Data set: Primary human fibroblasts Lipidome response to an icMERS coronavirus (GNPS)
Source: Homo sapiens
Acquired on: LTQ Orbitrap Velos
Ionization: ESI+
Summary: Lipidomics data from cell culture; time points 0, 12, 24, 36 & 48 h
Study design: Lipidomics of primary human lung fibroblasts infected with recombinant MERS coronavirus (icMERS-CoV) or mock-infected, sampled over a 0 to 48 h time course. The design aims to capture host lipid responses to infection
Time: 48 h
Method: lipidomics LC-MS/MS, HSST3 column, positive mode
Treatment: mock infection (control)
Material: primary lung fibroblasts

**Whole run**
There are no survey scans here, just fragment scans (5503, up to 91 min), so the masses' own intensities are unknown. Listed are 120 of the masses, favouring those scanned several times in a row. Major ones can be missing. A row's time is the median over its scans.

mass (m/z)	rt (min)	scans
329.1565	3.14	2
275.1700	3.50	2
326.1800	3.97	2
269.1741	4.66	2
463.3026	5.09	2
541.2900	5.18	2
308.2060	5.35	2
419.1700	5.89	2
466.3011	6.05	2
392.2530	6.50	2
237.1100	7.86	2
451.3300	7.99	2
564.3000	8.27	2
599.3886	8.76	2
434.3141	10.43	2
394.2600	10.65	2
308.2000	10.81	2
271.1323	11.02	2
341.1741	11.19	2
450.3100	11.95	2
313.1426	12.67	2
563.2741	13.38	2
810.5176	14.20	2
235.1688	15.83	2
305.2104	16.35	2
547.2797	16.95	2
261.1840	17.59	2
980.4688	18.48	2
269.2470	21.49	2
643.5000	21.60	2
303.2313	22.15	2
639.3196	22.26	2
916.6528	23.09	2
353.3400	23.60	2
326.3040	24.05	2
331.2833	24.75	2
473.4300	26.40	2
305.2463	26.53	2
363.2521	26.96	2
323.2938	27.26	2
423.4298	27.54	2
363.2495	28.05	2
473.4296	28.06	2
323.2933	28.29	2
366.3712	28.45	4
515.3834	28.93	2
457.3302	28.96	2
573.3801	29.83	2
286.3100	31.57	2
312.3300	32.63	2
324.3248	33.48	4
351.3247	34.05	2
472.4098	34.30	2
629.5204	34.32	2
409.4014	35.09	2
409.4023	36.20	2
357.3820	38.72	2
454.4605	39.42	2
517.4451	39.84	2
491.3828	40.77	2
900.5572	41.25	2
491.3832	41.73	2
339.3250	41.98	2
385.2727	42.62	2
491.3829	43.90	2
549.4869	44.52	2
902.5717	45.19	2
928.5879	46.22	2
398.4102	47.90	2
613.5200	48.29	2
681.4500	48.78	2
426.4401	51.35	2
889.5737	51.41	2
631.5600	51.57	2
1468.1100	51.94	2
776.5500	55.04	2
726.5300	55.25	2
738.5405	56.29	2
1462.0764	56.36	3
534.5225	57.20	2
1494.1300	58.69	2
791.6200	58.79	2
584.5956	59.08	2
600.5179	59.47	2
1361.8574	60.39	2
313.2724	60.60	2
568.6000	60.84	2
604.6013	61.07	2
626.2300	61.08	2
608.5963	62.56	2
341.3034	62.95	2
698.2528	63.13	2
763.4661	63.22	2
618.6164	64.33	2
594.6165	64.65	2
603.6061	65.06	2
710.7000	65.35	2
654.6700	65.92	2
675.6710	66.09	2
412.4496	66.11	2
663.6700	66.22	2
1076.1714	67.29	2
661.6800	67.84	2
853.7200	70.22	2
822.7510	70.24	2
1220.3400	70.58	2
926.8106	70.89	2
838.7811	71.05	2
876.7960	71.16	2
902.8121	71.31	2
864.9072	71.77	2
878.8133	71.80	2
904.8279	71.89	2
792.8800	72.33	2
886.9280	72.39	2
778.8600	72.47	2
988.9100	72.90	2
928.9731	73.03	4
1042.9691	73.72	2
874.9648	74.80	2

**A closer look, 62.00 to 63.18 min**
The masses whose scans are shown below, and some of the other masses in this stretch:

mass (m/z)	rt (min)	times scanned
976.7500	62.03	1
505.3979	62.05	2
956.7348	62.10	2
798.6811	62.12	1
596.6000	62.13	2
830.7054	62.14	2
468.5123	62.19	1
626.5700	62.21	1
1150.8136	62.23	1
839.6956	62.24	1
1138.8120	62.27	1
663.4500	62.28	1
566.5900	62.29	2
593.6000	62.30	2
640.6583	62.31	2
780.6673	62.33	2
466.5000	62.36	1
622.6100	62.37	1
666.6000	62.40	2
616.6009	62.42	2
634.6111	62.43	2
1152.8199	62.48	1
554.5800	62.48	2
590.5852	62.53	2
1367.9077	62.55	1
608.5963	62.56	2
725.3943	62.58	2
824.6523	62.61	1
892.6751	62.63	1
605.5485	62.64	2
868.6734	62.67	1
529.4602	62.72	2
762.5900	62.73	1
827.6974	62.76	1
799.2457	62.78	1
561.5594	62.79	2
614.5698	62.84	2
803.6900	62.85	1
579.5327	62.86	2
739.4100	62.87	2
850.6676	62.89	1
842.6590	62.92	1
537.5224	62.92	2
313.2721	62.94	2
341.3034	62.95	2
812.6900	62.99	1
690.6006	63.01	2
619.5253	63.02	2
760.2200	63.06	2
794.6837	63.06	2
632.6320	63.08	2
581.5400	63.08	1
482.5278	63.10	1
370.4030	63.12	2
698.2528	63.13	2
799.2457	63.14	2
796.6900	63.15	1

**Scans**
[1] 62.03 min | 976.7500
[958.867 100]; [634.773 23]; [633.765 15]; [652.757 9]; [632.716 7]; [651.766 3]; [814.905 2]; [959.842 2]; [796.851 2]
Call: Tentative composition C54H104NO13+. The selected precursor is its M+2 isotope peak.

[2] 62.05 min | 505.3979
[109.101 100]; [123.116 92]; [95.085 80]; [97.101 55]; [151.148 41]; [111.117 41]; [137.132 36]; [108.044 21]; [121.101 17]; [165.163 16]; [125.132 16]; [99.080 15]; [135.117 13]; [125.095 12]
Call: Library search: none. Ranked ion formulas (unconfirmed): C30H53N2O4+ 0.74. If right, neutral C30H52N2O4, [M+H]+. Assuming C30H53N2O4+: peaks explained: 165.163 C12H21+, 151.148 C11H19+, 137.132 C10H17+, 135.117 C10H15+, 125.132 C9H17+, 125.095 C8H13O+, 123.116 C9H15+, 121.101 C9H13+, 111.117 C8H15+, 109.101 C8H13+, 108.044 C6H6NO+, 99.080 C6H11O+, 97.101 C7H13+, 95.085 C7H11+.

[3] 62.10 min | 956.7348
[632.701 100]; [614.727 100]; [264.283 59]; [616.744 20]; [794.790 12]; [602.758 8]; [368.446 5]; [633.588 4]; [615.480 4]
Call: The ion is C54H102NO12+. This scan alone may not settle the call.

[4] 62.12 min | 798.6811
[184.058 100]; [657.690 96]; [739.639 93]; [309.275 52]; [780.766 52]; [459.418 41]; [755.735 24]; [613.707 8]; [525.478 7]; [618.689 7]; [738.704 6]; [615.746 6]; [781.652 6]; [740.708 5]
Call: The ion is C47H92NO8+. This scan alone may not settle the call.
Fragment ions:
m/z 618.689 C43H88N+
m/z 657.690 C46H89O+
m/z 739.639 C45H87O7+ (loss of C2H5NO)
m/z 781.652 C47H89O8+ (loss of NH3)

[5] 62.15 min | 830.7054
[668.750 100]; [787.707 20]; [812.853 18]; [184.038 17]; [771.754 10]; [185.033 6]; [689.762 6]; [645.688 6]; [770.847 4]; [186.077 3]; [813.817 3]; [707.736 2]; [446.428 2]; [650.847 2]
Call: Tentative composition C47H97N3O6P+. Another ion of the same compound would help confirm this.

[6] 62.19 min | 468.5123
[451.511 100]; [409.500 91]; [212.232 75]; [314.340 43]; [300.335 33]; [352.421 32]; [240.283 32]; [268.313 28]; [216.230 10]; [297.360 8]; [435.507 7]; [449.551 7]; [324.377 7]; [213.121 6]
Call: Tentative composition C31H66NO+.

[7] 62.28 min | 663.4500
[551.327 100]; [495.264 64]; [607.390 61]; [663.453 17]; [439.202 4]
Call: Likely Tris(2,4-di-tert-butylphenyl)phosphate, CC(C)(C)c1ccc(OP(=O)(Oc2ccc(C(C)(C)C)cc2C(C)(C)C)Oc2ccc(C(C)(C)C)cc2C(C)(C)C)c(C(C)(C)C)c1 or a close isomer (C42H63O4P, [M+H]+). Likely class: Organic phosphoric acids and derivatives.
Ranked candidates for C42H63O4P [M+H]+:
Tris(2,4-di-tert-butylphenyl)phosphate, CC(C)(C)c1ccc(OP(=O)(Oc2ccc(C(C)(C)C)cc2C(C)(C)C)Oc2ccc(C(C)(C)C)cc2C(C)(C)C)c(C(C)(C)C)c1 0.40
tris(3,5-ditert-butylphenyl) phosphate, CC(C)(C)c1cc(OP(=O)(Oc2cc(C(C)(C)C)cc(C(C)(C)C)c2)Oc2cc(C(C)(C)C)cc(C(C)(C)C)c2)cc(C(C)(C)C)c1 0.04
not listed 0.56
Fragment ions:
m/z 439.202 C26H32O4P+
m/z 495.264 C30H40O4P+
m/z 551.327 C34H48O4P+
m/z 607.390 C38H56O4P+ (loss of C4H8)
m/z 663.453 precursor

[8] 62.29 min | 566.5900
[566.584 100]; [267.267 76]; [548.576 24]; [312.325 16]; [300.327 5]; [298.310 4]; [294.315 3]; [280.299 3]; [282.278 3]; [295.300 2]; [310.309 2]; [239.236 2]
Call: Reads as inorganic or metal-containing ion. This scan alone may not settle the call.

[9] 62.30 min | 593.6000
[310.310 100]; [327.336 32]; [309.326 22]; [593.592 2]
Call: Likely formula C38H76N2O2 ([M+H]+, ion C38H77N2O2+). Likely class: Fatty Acyls.
Ranked candidates for C38H76N2O2 [M+H]+:
CCCCCCCCCCCCCCCCCC(=O)NCCNC(=O)CCCCCCCCCCCCCCCCC 0.55
not listed 0.45
Fragment ions:
m/z 309.326 C20H41N2+
m/z 310.310 C20H40NO+
m/z 327.336 C20H43N2O+
m/z 593.592 precursor

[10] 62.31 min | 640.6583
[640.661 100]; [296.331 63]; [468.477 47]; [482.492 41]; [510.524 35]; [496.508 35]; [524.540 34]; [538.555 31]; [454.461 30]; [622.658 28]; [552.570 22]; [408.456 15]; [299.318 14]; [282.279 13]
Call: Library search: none. Ranked ion formulas (unconfirmed): C41H86NO3+ 0.60. Assuming C41H86NO3+: assigned product ions: 552.570 C36H74NO2+, 538.555 C35H72NO2+, 524.540 C34H70NO2+, 510.524 C33H68NO2+, 496.508 C32H66NO2+, 482.492 C31H64NO2+, 468.477 C30H62NO2+, 454.461 C29H60NO2+, 408.456 C28H58N+, 296.331 C20H42N+, 282.279 C18H36NO+.

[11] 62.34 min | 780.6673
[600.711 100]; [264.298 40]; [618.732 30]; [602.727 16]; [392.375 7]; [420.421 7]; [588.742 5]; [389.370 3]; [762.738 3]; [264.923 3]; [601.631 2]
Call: The ion is C47H90NO7+. This scan alone may not settle the call. Much of the strong signal is not assigned to this ion.

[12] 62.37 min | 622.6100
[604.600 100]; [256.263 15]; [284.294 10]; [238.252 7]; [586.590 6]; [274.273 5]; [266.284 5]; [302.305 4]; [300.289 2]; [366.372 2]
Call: Likely formula C40H79NO3 ([M+H]+, ion C40H80NO3+). Likely class: Sphingolipids.
Fragment ions:
m/z 238.252 C16H32N+
m/z 256.263 C16H34NO+
m/z 266.284 C18H36N+
m/z 274.273 C16H36NO2+
m/z 284.294 C18H38NO+
m/z 302.305 C18H40NO2+
m/z 586.590 C40H76NO+ (loss of 2 H2O)
m/z 604.600 C40H78NO2+ (loss of H2O)

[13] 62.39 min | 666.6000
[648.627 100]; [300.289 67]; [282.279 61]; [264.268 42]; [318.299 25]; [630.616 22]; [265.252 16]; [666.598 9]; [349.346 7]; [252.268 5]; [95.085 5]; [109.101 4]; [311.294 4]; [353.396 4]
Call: Tentative composition C41H80NO5+.
Fragment ions:
m/z 95.085 C7H11+
m/z 109.101 C8H13+
m/z 252.268 C17H34N+
m/z 264.268 C18H34N+
m/z 265.252 C18H33O+
m/z 282.279 C18H36NO+
m/z 300.289 C18H38NO2+
m/z 311.294 C20H39O2+
m/z 318.299 C18H40NO3+
m/z 349.346 C24H45O+
m/z 666.598 precursor

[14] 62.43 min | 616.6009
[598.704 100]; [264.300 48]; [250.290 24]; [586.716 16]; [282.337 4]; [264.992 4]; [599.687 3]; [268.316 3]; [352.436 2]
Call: The ion is C41H78NO2+. This scan alone may not settle the call. Much of the strong signal is not assigned to this ion.

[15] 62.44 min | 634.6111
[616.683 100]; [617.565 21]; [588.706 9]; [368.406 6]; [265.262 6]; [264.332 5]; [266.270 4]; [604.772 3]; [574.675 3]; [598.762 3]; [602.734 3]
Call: Reads as inorganic or metal-containing ion.

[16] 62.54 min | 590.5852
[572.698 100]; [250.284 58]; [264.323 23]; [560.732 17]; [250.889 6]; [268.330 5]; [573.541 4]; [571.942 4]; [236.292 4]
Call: The ion is C39H76NO2+. This scan alone may not settle the call. Much of the strong signal is not assigned to this ion.

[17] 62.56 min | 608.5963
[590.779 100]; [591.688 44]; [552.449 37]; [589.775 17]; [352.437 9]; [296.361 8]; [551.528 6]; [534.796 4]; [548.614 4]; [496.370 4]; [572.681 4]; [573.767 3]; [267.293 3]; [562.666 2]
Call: Tentative composition C39H78NO3+. This scan alone may not settle the call.

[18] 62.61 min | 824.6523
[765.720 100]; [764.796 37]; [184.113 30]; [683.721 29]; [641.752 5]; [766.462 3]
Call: Tentative composition C48H91NO7P+. This scan alone may not settle the call. Much of the strong signal is not assigned to this ion.

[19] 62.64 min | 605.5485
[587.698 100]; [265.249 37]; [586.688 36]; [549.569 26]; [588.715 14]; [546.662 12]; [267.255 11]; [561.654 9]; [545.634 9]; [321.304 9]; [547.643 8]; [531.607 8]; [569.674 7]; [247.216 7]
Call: The ion is C39H73O4+. This scan alone may not settle the call.

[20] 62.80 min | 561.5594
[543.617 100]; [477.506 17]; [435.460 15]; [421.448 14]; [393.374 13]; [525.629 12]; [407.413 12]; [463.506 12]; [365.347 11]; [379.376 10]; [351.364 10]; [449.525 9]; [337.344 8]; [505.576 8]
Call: Tentative composition C38H73O2+. This scan alone may not settle the call. Much of the strong signal is not assigned to this ion.

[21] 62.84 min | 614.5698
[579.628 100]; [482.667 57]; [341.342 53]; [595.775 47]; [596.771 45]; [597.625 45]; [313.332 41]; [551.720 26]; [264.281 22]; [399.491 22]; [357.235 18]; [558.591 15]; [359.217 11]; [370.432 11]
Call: Tentative composition C37H76NO5+.

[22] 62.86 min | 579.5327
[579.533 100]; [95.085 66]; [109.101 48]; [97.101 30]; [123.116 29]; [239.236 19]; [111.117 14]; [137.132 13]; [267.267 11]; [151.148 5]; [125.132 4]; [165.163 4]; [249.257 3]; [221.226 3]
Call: Tentative composition C37H71O4+.
Fragment ions:
m/z 95.085 C7H11+
m/z 97.101 C7H13+
m/z 109.101 C8H13+
m/z 111.117 C8H15+
m/z 123.116 C9H15+
m/z 125.132 C9H17+
m/z 137.132 C10H17+
m/z 151.148 C11H19+
m/z 165.163 C12H21+
m/z 221.226 C16H29+
m/z 239.236 C16H31O+
m/z 249.257 C18H33+
m/z 267.267 C18H35O+
m/z 579.533 precursor

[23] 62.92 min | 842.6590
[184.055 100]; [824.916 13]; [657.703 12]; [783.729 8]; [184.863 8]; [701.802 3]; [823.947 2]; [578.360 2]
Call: Tentative composition C48H93NO8P+. This scan alone may not settle the call. Much of the strong signal is not assigned to this ion.

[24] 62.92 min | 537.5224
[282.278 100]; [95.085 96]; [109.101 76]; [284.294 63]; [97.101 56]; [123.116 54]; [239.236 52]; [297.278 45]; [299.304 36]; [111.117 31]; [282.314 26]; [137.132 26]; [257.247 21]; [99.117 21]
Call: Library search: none. No confident formula. By mass alone: 137.132 C10H17+, 123.116 C9H15+, 111.117 C8H15+, 109.101 C8H13+, 99.117 C7H15+, 97.101 C7H13+, 95.085 C7H11+.

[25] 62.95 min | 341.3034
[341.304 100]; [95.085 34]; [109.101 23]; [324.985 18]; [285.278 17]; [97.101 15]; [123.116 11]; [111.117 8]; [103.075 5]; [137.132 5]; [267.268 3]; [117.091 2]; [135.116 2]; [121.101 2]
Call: Probably MG 18:0, C21H42O4, as [M+H-H2O]+.
Fragment ions:
m/z 95.085 C7H11+
m/z 97.101 C7H13+
m/z 103.075 C5H11O2+
m/z 109.101 C8H13+
m/z 111.117 C8H15+
m/z 117.091 C6H13O2+
m/z 121.101 C9H13+
m/z 123.116 C9H15+
m/z 135.116 C10H15+
m/z 137.132 C10H17+
m/z 267.268 C18H35O+ (loss of C3H6O2)
m/z 285.278 C18H37O2+ (loss of C3H4O)
m/z 341.304 precursor

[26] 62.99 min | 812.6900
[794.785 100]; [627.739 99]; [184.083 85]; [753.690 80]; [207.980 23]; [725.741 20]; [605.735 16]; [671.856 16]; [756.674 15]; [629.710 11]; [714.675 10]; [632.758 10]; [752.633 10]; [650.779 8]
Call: Tentative composition C48H94NO8+. This scan alone may not settle the call. Much of the strong signal is not assigned to this ion.

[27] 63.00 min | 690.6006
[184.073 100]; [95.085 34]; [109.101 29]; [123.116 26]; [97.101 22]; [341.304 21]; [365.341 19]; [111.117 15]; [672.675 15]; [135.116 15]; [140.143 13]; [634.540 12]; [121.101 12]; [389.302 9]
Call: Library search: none. No confident formula. Neutral losses: C4H8 to 634.540. By mass alone: 140.143 C9H18N+, 135.116 C10H15+, 123.116 C9H15+, 121.101 C9H13+, 111.117 C8H15+, 109.101 C8H13+, 97.101 C7H13+, 95.085 C7H11+.

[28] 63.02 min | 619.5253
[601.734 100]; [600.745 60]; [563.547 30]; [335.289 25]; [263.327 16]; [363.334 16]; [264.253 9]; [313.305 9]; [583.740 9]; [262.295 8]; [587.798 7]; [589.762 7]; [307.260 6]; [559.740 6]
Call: Reads as inorganic or metal-containing ion.

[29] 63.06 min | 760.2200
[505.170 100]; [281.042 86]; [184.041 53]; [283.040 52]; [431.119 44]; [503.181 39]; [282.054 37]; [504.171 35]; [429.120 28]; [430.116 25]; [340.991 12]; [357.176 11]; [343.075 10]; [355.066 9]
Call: Reads as siloxane background ion. This scan alone may not settle the call.

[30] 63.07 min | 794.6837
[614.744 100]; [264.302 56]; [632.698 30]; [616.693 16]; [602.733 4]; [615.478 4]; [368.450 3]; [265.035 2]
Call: The ion is C48H92NO7+. This scan alone may not settle the call. Much of the strong signal is not assigned to this ion.

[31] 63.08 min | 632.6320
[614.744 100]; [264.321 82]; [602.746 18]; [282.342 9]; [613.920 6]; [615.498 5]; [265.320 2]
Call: The ion is C42H82NO2+. This scan alone may not settle the call. Much of the strong signal is not assigned to this ion.

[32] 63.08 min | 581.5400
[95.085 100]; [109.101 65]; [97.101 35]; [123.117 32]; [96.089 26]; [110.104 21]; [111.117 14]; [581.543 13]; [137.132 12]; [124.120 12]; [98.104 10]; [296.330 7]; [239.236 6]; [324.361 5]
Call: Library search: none. No confident formula. By mass alone: 137.132 C10H17+, 123.117 C9H15+, 111.117 C8H15+, 109.101 C8H13+, 97.101 C7H13+, 95.085 C7H11+.

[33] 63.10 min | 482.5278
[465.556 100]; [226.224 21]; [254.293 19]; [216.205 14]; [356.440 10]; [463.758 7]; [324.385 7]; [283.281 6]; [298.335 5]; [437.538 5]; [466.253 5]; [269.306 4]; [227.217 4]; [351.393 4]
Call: The ion is C32H68NO+. This scan alone may not settle the call. Much of the strong signal is not assigned to this ion.

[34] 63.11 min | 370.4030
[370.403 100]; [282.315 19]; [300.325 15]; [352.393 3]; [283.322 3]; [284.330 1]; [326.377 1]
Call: The ion is C24H52NO+.
Fragment ions:
m/z 282.315 C19H40N+ (loss of C5H12O)
m/z 284.330 C19H42N+ (loss of C5H10O)
m/z 300.325 C19H42NO+ (loss of C5H10)
m/z 352.393 C24H50N+ (loss of H2O)
m/z 370.403 precursor

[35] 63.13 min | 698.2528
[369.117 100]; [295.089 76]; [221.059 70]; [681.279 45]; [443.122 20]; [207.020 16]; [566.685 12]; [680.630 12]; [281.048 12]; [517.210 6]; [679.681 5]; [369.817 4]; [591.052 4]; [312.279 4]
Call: Reads as siloxane background ion. This scan alone may not settle the call.

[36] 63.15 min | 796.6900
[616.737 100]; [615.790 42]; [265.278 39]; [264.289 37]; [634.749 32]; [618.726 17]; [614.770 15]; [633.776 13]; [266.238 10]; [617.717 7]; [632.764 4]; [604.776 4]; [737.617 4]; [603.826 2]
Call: Tentative composition C48H92NO7+. The selected precursor is its M+2 isotope peak.

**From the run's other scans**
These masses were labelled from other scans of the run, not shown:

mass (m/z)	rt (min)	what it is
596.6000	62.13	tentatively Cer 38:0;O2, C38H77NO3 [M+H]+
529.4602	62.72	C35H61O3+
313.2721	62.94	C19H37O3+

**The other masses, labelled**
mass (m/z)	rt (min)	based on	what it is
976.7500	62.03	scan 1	perhaps an isotope peak of C54H104NO13+
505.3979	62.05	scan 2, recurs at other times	unknown (perhaps background, or a peak's tail)
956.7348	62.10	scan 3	probably C54H102NO12+
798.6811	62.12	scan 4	probably C47H92NO8+
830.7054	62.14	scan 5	tentatively C47H97N3O6P+
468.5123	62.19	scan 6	tentatively C31H66NO+
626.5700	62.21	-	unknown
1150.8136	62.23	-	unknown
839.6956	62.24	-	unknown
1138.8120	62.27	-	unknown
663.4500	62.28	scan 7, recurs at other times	likely Tris(2,4-di-tert-butylphenyl)phosphate or an isomer, C42H63O4P [M+H]+, usually a lab contaminant (perhaps background, or a peak's tail)
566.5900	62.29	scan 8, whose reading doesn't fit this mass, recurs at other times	unknown (perhaps background, or a peak's tail)
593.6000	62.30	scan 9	probably C38H76N2O2 [M+H]+
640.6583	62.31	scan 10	unknown
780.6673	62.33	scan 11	probably C47H90NO7+ (the spectrum may be mixed)
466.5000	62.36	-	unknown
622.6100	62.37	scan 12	probably C40H79NO3 [M+H]+
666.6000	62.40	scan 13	tentatively C41H80NO5+
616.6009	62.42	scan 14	probably C41H78NO2+ (the spectrum may be mixed)
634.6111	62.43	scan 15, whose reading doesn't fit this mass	unknown
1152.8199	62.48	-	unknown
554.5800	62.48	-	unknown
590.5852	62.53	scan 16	probably C39H76NO2+ (the spectrum may be mixed)
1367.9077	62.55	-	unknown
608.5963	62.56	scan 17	tentatively C39H78NO3+
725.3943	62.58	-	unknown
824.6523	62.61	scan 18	tentatively C48H91NO7P+ (the spectrum may be mixed)
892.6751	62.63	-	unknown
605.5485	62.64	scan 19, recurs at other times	probably C39H73O4+ (perhaps background, or a peak's tail)
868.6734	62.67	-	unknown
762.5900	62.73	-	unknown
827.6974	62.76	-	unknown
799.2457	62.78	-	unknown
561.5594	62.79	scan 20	tentatively C38H73O2+ (the spectrum may be mixed)
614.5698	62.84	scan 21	tentatively C37H76NO5+
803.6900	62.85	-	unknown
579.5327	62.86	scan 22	tentatively C37H71O4+
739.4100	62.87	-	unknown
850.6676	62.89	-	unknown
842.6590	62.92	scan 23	tentatively C48H93NO8P+ (the spectrum may be mixed)
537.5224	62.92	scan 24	unknown
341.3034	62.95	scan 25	likely MG 18:0, C21H42O4 [M+H-H2O]+
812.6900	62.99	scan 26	tentatively C48H94NO8+ (the spectrum may be mixed)
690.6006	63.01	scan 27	unknown
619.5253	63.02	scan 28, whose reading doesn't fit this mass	unknown
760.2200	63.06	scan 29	probably a siloxane background ion
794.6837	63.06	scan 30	probably C48H92NO7+ (the spectrum may be mixed)
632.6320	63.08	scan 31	probably C42H82NO2+ (the spectrum may be mixed)
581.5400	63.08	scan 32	unknown
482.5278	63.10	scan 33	probably C32H68NO+ (the spectrum may be mixed)
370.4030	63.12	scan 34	C24H52NO+
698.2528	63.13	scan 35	probably a siloxane background ion
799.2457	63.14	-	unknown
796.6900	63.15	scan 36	perhaps an isotope peak of C48H92NO7+